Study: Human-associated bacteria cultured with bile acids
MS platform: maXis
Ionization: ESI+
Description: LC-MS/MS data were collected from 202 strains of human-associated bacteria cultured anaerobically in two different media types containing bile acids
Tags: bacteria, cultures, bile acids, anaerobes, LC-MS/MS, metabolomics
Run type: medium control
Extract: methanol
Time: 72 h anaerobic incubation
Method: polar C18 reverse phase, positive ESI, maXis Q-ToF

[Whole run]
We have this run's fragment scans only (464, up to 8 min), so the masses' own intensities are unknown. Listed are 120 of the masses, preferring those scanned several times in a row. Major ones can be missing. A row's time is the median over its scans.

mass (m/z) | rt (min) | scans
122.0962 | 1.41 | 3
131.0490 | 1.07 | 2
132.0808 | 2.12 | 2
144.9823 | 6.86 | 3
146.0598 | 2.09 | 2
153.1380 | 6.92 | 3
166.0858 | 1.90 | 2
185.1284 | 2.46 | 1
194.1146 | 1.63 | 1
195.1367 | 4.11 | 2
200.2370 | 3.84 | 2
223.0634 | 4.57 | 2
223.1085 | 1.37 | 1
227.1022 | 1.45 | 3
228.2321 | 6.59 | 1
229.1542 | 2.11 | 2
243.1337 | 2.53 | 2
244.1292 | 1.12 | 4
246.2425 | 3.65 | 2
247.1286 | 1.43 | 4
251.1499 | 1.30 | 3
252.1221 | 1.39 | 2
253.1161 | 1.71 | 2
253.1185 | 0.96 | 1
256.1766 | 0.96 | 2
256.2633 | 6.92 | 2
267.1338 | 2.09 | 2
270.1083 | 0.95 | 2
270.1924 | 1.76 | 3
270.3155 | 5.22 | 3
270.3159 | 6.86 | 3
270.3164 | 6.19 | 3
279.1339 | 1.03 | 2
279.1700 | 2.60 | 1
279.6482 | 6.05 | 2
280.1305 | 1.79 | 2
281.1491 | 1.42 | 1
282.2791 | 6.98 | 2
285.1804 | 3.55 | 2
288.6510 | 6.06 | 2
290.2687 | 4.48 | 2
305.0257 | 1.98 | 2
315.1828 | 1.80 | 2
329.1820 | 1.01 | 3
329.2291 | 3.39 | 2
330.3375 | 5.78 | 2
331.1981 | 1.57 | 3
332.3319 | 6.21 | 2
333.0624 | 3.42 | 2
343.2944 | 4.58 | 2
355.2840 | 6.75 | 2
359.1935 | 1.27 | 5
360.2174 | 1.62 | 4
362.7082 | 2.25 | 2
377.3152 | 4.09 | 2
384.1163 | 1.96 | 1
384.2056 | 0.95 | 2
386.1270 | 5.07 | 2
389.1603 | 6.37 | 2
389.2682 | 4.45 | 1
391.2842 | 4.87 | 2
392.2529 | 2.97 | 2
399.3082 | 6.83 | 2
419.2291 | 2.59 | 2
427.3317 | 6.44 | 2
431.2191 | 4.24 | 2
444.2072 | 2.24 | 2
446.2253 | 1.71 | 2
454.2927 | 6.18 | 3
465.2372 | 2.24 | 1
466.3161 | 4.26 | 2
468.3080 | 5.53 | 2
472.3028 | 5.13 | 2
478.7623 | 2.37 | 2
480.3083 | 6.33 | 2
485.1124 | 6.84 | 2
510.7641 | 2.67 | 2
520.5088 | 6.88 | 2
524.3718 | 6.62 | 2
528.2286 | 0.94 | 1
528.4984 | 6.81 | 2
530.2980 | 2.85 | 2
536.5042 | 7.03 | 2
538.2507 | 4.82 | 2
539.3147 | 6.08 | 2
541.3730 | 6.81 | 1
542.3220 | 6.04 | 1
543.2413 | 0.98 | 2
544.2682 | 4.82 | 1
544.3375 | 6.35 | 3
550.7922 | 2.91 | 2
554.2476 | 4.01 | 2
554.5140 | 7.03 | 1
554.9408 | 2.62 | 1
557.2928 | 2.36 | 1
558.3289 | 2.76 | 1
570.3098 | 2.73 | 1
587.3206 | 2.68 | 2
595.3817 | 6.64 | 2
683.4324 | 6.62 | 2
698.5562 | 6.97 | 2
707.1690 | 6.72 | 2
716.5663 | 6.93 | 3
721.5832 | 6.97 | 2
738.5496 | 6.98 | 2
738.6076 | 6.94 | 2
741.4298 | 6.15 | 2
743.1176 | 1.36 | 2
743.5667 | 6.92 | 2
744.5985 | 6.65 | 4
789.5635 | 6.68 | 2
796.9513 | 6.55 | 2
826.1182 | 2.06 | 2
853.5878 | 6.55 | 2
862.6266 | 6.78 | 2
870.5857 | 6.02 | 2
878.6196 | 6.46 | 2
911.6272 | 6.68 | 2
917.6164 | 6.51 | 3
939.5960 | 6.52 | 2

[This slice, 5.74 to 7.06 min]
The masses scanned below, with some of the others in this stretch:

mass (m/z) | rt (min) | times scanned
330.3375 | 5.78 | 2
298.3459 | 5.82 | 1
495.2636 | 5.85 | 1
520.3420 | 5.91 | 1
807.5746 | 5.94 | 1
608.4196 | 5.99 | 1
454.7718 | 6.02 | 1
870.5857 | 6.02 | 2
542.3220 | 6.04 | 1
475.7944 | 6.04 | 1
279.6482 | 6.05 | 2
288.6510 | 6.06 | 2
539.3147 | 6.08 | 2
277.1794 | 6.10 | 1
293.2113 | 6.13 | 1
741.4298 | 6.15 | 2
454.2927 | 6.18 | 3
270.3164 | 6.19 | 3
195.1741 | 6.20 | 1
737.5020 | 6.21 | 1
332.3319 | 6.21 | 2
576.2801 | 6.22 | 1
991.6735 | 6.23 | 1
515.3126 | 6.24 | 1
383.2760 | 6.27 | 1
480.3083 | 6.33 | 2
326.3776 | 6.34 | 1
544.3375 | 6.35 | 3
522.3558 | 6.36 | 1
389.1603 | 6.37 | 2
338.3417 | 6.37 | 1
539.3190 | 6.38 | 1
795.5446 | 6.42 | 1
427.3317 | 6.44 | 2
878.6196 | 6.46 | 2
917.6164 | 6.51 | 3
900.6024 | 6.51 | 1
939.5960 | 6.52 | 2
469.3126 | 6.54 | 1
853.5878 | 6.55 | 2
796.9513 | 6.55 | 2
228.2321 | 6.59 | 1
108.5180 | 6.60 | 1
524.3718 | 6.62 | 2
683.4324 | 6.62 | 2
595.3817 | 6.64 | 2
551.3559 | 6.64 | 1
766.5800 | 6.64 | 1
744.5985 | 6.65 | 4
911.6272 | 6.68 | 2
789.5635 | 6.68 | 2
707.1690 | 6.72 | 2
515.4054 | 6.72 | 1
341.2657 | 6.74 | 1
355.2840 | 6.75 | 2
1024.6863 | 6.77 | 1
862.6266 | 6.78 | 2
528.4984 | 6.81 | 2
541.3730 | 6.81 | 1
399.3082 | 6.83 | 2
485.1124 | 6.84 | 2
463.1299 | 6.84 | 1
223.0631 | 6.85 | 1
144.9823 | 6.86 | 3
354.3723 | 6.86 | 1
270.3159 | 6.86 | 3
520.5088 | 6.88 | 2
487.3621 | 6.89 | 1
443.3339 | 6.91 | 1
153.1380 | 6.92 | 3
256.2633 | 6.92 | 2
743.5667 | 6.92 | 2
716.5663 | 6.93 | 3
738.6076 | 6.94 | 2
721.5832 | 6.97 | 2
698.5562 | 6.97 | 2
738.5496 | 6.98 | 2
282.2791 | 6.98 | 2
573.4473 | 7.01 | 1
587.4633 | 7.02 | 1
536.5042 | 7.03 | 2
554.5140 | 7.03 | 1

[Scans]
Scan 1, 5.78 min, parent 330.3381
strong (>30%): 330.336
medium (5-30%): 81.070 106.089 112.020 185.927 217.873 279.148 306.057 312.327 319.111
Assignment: Ion formula probably C20H44NO2+. This scan alone may not settle the call.

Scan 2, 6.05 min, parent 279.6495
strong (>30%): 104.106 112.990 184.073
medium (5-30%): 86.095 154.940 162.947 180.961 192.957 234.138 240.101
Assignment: No confident match or formula.

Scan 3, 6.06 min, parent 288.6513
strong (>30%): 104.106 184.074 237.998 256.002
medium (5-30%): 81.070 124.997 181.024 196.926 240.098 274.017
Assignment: Low-mass fragments fit 81.070 C6H9+.

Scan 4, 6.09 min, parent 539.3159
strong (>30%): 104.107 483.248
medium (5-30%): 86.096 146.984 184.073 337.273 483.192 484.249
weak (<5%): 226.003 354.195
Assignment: Low-mass fragments fit 104.107 C5H14NO+, 86.096 C5H12N+.

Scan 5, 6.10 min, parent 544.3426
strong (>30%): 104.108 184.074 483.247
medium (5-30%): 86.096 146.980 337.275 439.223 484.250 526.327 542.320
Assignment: Ion formula probably C28H51NO7P+. This scan alone may not settle the call. Much of the strong signal is not assigned to this ion.

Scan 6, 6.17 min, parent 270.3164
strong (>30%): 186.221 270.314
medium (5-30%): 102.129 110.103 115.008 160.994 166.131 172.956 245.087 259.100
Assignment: Ion formula probably C18H40N+.

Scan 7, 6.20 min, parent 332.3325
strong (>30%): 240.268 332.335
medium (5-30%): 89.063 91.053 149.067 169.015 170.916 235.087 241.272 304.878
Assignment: Ranked ion formulas (unconfirmed): C23H42N+ 0.08. Low-mass fragments fit 91.053 C7H7+.

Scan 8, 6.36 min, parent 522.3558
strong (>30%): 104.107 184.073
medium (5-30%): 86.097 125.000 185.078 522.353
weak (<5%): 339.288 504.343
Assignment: LPC 18:1, C26H52NO7P, [M+H]+; lysophosphatidylcholine by its class-specific fragments. Double-bond position and branching are not determined.
Peaks:
- 522.353 = C26H53NO7P+ (precursor)
- 184.073 = C5H15NO4P+
- 125.000 = C2H6O4P+
- 104.107 = C5H14NO+
- 86.097 = C5H12N+

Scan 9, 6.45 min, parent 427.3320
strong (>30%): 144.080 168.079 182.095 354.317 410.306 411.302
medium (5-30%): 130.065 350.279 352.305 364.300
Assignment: Ion formula probably C27H43N2O2+.

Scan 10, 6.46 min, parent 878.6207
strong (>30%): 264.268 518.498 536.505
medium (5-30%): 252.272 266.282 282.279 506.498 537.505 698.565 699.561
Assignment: Composition C46H88NO14+; not identified further. This scan alone may not settle the call.

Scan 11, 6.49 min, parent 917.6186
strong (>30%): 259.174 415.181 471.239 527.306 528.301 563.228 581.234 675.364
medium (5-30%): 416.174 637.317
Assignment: Ion formula probably C56H85O10+. This scan alone may not settle the call.

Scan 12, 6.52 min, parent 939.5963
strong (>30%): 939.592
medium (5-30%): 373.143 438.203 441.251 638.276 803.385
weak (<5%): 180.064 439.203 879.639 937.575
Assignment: Ion formula probably C56H84NaO10+. Another ion of the same compound would help confirm this.

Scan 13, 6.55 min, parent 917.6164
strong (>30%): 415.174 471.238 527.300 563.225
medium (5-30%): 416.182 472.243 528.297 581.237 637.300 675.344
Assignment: [M+H]+ of C56H84O10; best candidate, uncertain: CC(C)(C)c1cc(CCC(=O)OCC(CO)(COC(=O)CCc2cc(C(C)(C)C)c(O)c(C(C)(C)C)c2)COC(=O)CCc2cc(C(C)(C)C)c(O)c(C(C)(C)C)c2)cc(C(C)(C)C)c1O. This scan alone may not settle the call. Confidence 0.55.
Chance of each structure for C56H84O10 [M+H]+:
- 55% CC(C)(C)c1cc(CCC(=O)OCC(CO)(COC(=O)CCc2cc(C(C)(C)C)c(O)c(C(C)(C)C)c2)COC(=O)CCc2cc(C(C)(C)C)c(O)c(C(C)(C)C)c2)cc(C(C)(C)C)c1O
- 45% none of these
Peaks:
- 637.300 = C36H45O10+
- 581.237 = C32H37O10+
- 563.225 = C32H35O9+
- 527.300 = C31H43O7+
- 471.238 = C27H35O7+
- 416.182 = C23H28O7+•
- 415.174 = C23H27O7+

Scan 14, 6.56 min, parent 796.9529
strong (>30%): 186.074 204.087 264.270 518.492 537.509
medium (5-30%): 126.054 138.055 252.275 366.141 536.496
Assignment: Low-mass fragments fit 138.055 C7H8NO2+.

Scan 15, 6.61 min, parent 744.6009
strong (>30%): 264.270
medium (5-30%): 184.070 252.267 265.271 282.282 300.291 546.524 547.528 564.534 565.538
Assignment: Composition C42H82NO9+; not identified further. This scan alone may not settle the call.

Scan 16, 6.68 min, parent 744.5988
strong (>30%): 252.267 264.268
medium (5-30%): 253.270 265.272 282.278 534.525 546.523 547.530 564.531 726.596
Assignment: A weak lead: HexCer 36:1;O3, C42H81NO9, [M+H]+. Confidence 0.60.
Peaks:
- 564.531 = C36H70NO3+
- 546.523 = C36H68NO2+
- 534.525 = C35H68NO2+
- 282.278 = C18H36NO+
- 264.268 = C18H34N+
- 252.267 = C17H34N+

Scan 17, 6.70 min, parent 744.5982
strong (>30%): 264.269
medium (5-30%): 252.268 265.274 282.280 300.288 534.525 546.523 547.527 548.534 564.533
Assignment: A weak lead: HexCer 36:1;O3, C42H81NO9, [M+H]+. Confidence 0.60.
Peaks:
- 564.533 = C36H70NO3+
- 546.523 = C36H68NO2+
- 534.525 = C35H68NO2+
- 300.288 = C18H38NO2+
- 264.269 = C18H34N+
- 252.268 = C17H34N+

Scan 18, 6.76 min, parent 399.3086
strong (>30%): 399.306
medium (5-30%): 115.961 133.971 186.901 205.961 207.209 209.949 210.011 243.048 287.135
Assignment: No annotation.

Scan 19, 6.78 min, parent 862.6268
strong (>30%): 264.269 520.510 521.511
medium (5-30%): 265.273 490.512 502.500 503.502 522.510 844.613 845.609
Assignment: A weak lead: Hex2Cer 34:1;O2, C46H87NO13, [M+H]+. Confidence 0.59.
Peaks:
- 844.613 = C46H86NO12+
- 520.510 = C34H66NO2+
- 264.269 = C18H34N+

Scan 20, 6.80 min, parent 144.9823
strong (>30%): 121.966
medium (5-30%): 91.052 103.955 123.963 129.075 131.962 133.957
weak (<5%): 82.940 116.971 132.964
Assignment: Likely inorganic or metal-containing ion. Confidence 0.80.

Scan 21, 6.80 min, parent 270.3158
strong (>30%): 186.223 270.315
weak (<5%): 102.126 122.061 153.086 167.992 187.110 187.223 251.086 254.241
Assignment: Ion formula probably C18H40N+.

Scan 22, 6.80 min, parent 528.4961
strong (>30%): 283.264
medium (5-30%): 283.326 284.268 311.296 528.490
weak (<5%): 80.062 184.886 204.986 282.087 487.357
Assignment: Ion formula probably C32H66NO4+. This scan alone may not settle the call. Confidence 0.84.
Peaks:
- 283.264 = C18H35O2+

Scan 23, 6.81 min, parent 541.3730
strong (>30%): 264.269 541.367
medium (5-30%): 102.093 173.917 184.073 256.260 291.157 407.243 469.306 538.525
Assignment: Unassigned.

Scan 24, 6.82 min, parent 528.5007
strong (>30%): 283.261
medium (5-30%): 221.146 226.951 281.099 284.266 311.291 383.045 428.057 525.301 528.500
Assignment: Ion formula probably C32H66NO4+. This scan alone may not settle the call.

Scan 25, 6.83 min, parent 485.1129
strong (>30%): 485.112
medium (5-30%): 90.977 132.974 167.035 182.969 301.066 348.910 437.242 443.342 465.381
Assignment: Ion formula probably C23H21F3N2NaO3S+. Another ion of the same compound would help confirm this.

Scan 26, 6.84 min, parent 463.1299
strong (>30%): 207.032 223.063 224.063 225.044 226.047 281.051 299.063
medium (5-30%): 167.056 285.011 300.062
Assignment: Low-mass fragments fit 167.056 C6H7N4O2+.

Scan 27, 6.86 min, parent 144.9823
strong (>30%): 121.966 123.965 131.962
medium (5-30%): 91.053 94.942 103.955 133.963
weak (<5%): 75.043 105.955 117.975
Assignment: Likely inorganic or metal-containing ion. Confidence 0.80.

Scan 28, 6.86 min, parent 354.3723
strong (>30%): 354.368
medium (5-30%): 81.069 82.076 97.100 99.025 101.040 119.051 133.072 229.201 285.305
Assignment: Low-mass fragments fit 97.100 C7H13+, 81.069 C6H9+.

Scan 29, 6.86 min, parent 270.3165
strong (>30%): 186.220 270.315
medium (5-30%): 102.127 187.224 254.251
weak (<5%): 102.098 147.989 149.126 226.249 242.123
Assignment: Composition C18H40N+; not identified further. This scan alone may not settle the call.

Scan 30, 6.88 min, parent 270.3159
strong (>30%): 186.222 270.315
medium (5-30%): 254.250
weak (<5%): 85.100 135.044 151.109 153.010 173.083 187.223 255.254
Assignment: Composition C18H40N+; not identified further. Confidence 0.98. Likely class: Organonitrogen compounds. This scan alone may not settle the call.
Peaks:
- 270.315 = C18H40N+ (precursor)
- 186.222 = C12H28N+

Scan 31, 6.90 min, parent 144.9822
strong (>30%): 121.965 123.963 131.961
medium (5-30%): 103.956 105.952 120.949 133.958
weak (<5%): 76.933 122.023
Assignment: Likely inorganic or metal-containing ion. Confidence 0.80.

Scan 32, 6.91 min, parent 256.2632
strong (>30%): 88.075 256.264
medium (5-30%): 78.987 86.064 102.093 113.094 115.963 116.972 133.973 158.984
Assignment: Ion formula probably C16H34NO+.

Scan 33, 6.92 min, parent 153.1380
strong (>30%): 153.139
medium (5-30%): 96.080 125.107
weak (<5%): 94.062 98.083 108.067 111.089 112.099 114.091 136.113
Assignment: Composition C9H17N2+; not identified further. This scan alone may not settle the call. Confidence 0.95.
Peaks:
- 153.139 = C9H17N2+ (precursor)
- 125.107 = C7H13N2+
- 96.080 = C6H10N+

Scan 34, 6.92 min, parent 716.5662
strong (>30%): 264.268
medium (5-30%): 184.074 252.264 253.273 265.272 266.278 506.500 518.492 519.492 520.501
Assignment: A weak lead: HexCer 34:1;O3, C40H77NO9, [M+H]+. This scan alone may not settle the call. Confidence 0.69.
Peaks:
- 518.492 = C34H64NO2+
- 264.268 = C18H34N+

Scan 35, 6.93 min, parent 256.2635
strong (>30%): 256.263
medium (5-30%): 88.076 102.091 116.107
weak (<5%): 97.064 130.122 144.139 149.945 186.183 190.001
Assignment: C16H34NO+; most likely C16H33NO as [M+H]+. No structure assigned. Confidence 0.90. Likely class: Fatty Acyls.
Peaks:
- 256.263 = C16H34NO+ (precursor)
- 144.139 = C8H18NO+
- 130.122 = C7H16NO+
- 116.107 = C6H14NO+
- 102.091 = C5H12NO+
- 97.064 = C6H9O+
- 88.076 = C4H10NO+

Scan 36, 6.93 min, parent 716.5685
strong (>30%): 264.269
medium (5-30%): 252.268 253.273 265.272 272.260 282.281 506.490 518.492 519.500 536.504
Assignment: Probably HexCer 34:1;O3, C40H77NO9, as [M+H]+. Confidence 0.70.
Peaks:
- 536.504 = C34H66NO3+
- 518.492 = C34H64NO2+
- 506.490 = C33H64NO2+
- 264.269 = C18H34N+
- 252.268 = C17H34N+

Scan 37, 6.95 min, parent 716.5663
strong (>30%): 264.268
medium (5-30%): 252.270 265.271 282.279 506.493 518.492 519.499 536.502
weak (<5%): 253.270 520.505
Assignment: Probably HexCer 34:1;O3, C40H77NO9, as [M+H]+. Confidence 0.72.
Peaks:
- 536.502 = C34H66NO3+
- 518.492 = C34H64NO2+
- 506.493 = C33H64NO2+
- 282.279 = C18H36NO+
- 264.268 = C18H34N+

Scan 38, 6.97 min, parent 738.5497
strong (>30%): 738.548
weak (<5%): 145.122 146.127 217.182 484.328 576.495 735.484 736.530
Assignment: Comes out with scan 36, and the two masses fit one molecule, C40H77NO9, as [M+H]+ there and [M+Na]+ here. Probably HexCer 34:1;O3, C40H77NO9, as [M+Na]+. Confidence 0.82.
Peaks:
- 738.548 = C40H77NNaO9+ (precursor)
- 576.495 = C34H67NNaO4+
- 217.182 = C15H23N+•
- 145.122 = C8H17O2+

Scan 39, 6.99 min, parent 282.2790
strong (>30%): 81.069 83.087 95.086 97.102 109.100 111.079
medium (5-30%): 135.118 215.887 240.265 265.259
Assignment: Composition C18H36NO+; not identified further.

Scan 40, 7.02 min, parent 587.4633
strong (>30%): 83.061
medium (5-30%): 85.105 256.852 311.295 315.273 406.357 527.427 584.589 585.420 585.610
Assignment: Ranked ion formulas (unconfirmed): C32H63N2O7+ 0.14. Low-mass fragments fit 83.061 C4H7N2+.

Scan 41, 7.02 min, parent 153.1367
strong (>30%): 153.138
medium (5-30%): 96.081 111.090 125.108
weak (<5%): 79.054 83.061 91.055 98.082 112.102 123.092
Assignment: Neutral losses: C3H6 to 111.090. Low-mass fragments fit 123.092 C7H11N2+, 79.054 C6H7+.

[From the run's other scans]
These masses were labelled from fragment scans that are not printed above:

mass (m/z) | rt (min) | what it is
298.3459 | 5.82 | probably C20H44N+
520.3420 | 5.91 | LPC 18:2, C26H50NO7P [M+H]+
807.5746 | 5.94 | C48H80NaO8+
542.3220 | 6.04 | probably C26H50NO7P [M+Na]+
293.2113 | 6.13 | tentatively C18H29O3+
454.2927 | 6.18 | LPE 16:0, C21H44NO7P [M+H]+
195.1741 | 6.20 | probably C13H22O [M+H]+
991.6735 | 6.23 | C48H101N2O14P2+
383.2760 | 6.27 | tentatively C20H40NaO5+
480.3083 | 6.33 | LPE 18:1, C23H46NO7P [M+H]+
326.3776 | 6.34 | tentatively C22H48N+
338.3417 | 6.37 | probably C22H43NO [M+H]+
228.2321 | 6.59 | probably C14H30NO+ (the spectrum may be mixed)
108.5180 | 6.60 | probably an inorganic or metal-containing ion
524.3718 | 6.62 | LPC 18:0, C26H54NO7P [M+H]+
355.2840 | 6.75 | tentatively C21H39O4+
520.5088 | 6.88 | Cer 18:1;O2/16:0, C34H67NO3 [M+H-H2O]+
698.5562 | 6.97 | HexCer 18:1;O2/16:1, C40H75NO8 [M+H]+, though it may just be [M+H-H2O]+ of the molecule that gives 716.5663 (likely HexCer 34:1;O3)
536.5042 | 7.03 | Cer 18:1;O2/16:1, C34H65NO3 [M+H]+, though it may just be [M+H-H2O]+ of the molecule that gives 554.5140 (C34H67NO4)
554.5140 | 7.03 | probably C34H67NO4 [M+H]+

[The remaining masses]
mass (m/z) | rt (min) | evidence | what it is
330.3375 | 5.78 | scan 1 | tentatively C20H44NO2+
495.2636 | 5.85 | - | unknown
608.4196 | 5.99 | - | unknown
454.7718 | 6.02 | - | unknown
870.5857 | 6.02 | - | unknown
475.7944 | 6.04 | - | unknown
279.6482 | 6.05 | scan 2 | unknown
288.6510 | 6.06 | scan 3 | unknown
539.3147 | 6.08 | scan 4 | unknown
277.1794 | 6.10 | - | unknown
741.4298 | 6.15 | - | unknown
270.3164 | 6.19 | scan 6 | tentatively C18H40N+
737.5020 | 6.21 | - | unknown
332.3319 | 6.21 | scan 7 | unknown
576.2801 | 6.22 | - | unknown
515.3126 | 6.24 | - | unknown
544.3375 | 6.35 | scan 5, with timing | tentatively C28H51NO7P+ (the spectrum may be mixed), though it may just be [M+Na]+ of the molecule that gives 522.3558 (LPC 18:1)
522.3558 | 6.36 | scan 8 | LPC 18:1, C26H52NO7P [M+H]+
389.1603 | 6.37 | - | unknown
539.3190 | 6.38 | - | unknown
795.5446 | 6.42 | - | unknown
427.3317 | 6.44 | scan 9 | tentatively C27H43N2O2+
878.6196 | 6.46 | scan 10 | probably C46H88NO14+
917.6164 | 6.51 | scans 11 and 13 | tentatively CC(C)(C)c1cc(CCC(=O)OCC(CO)(COC(=O)CCc2cc(C(C)(C)C)c(O)c(C(C)(C)C)c2)COC(=O)CCc2cc(C(C)(C)C)c(O)c(C(C)(C)C)c2)cc(C(C)(C)C)c1O, C56H84O10 [M+H]+, usually a lab contaminant
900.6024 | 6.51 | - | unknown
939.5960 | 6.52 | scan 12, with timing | probably [M+Na]+ of the molecule that gives 917.6164 (C56H84O10), usually a lab contaminant
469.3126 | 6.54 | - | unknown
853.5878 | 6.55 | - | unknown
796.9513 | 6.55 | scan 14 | unknown
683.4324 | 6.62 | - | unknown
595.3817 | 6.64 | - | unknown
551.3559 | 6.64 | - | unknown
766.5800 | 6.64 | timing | probably [M+Na]+ of the molecule that gives 744.5985 (tentatively HexCer 36:1;O3)
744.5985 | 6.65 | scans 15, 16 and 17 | tentatively HexCer 36:1;O3, C42H81NO9 [M+H]+
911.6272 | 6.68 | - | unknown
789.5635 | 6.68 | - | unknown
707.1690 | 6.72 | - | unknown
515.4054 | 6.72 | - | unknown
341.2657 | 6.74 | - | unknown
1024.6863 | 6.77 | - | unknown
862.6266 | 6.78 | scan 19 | tentatively Hex2Cer 34:1;O2, C46H87NO13 [M+H]+
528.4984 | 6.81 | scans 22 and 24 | tentatively C32H66NO4+
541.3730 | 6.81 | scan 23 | unknown
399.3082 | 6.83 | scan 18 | unknown
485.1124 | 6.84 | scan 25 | tentatively C23H21F3N2NaO3S+
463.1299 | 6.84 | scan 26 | unknown
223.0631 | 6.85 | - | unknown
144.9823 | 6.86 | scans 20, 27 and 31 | probably an inorganic or metal-containing ion
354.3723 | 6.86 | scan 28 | unknown
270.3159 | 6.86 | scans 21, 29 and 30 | tentatively C18H40N+
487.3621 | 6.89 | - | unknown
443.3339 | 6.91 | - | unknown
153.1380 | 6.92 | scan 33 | probably C9H17N2+
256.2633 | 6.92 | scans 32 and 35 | probably C16H33NO [M+H]+
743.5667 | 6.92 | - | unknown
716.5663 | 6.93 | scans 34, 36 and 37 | likely HexCer 34:1;O3, C40H77NO9 [M+H]+
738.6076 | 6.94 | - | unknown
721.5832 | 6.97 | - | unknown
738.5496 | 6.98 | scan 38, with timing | probably [M+Na]+ of the molecule that gives 716.5663 (likely HexCer 34:1;O3)
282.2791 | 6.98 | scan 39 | probably C18H36NO+
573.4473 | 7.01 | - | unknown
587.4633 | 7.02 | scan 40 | unknown

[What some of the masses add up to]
- At 6.51 min, 2 masses probably come from one molecule, tentatively CC(C)(C)c1cc(CCC(=O)OCC(CO)(COC(=O)CCc2cc(C(C)(C)C)c(O)c(C(C)(C)C)c2)COC(=O)CCc2cc(C(C)(C)C)c(O)c(C(C)(C)C)c2)cc(C(C)(C)C)c1O (C56H84O10), usually a lab contaminant: 917.6164 [M+H]+ and 939.5960 [M+Na]+.
- At 6.65 min, 2 masses probably come from one molecule, tentatively HexCer 36:1;O3 (C42H81NO9): 744.5985 [M+H]+ and 766.5800 [M+Na]+.
- At 6.93 min, 2 masses probably come from one molecule, likely HexCer 34:1;O3 (C40H77NO9): 716.5663 [M+H]+ and 738.5496 [M+Na]+.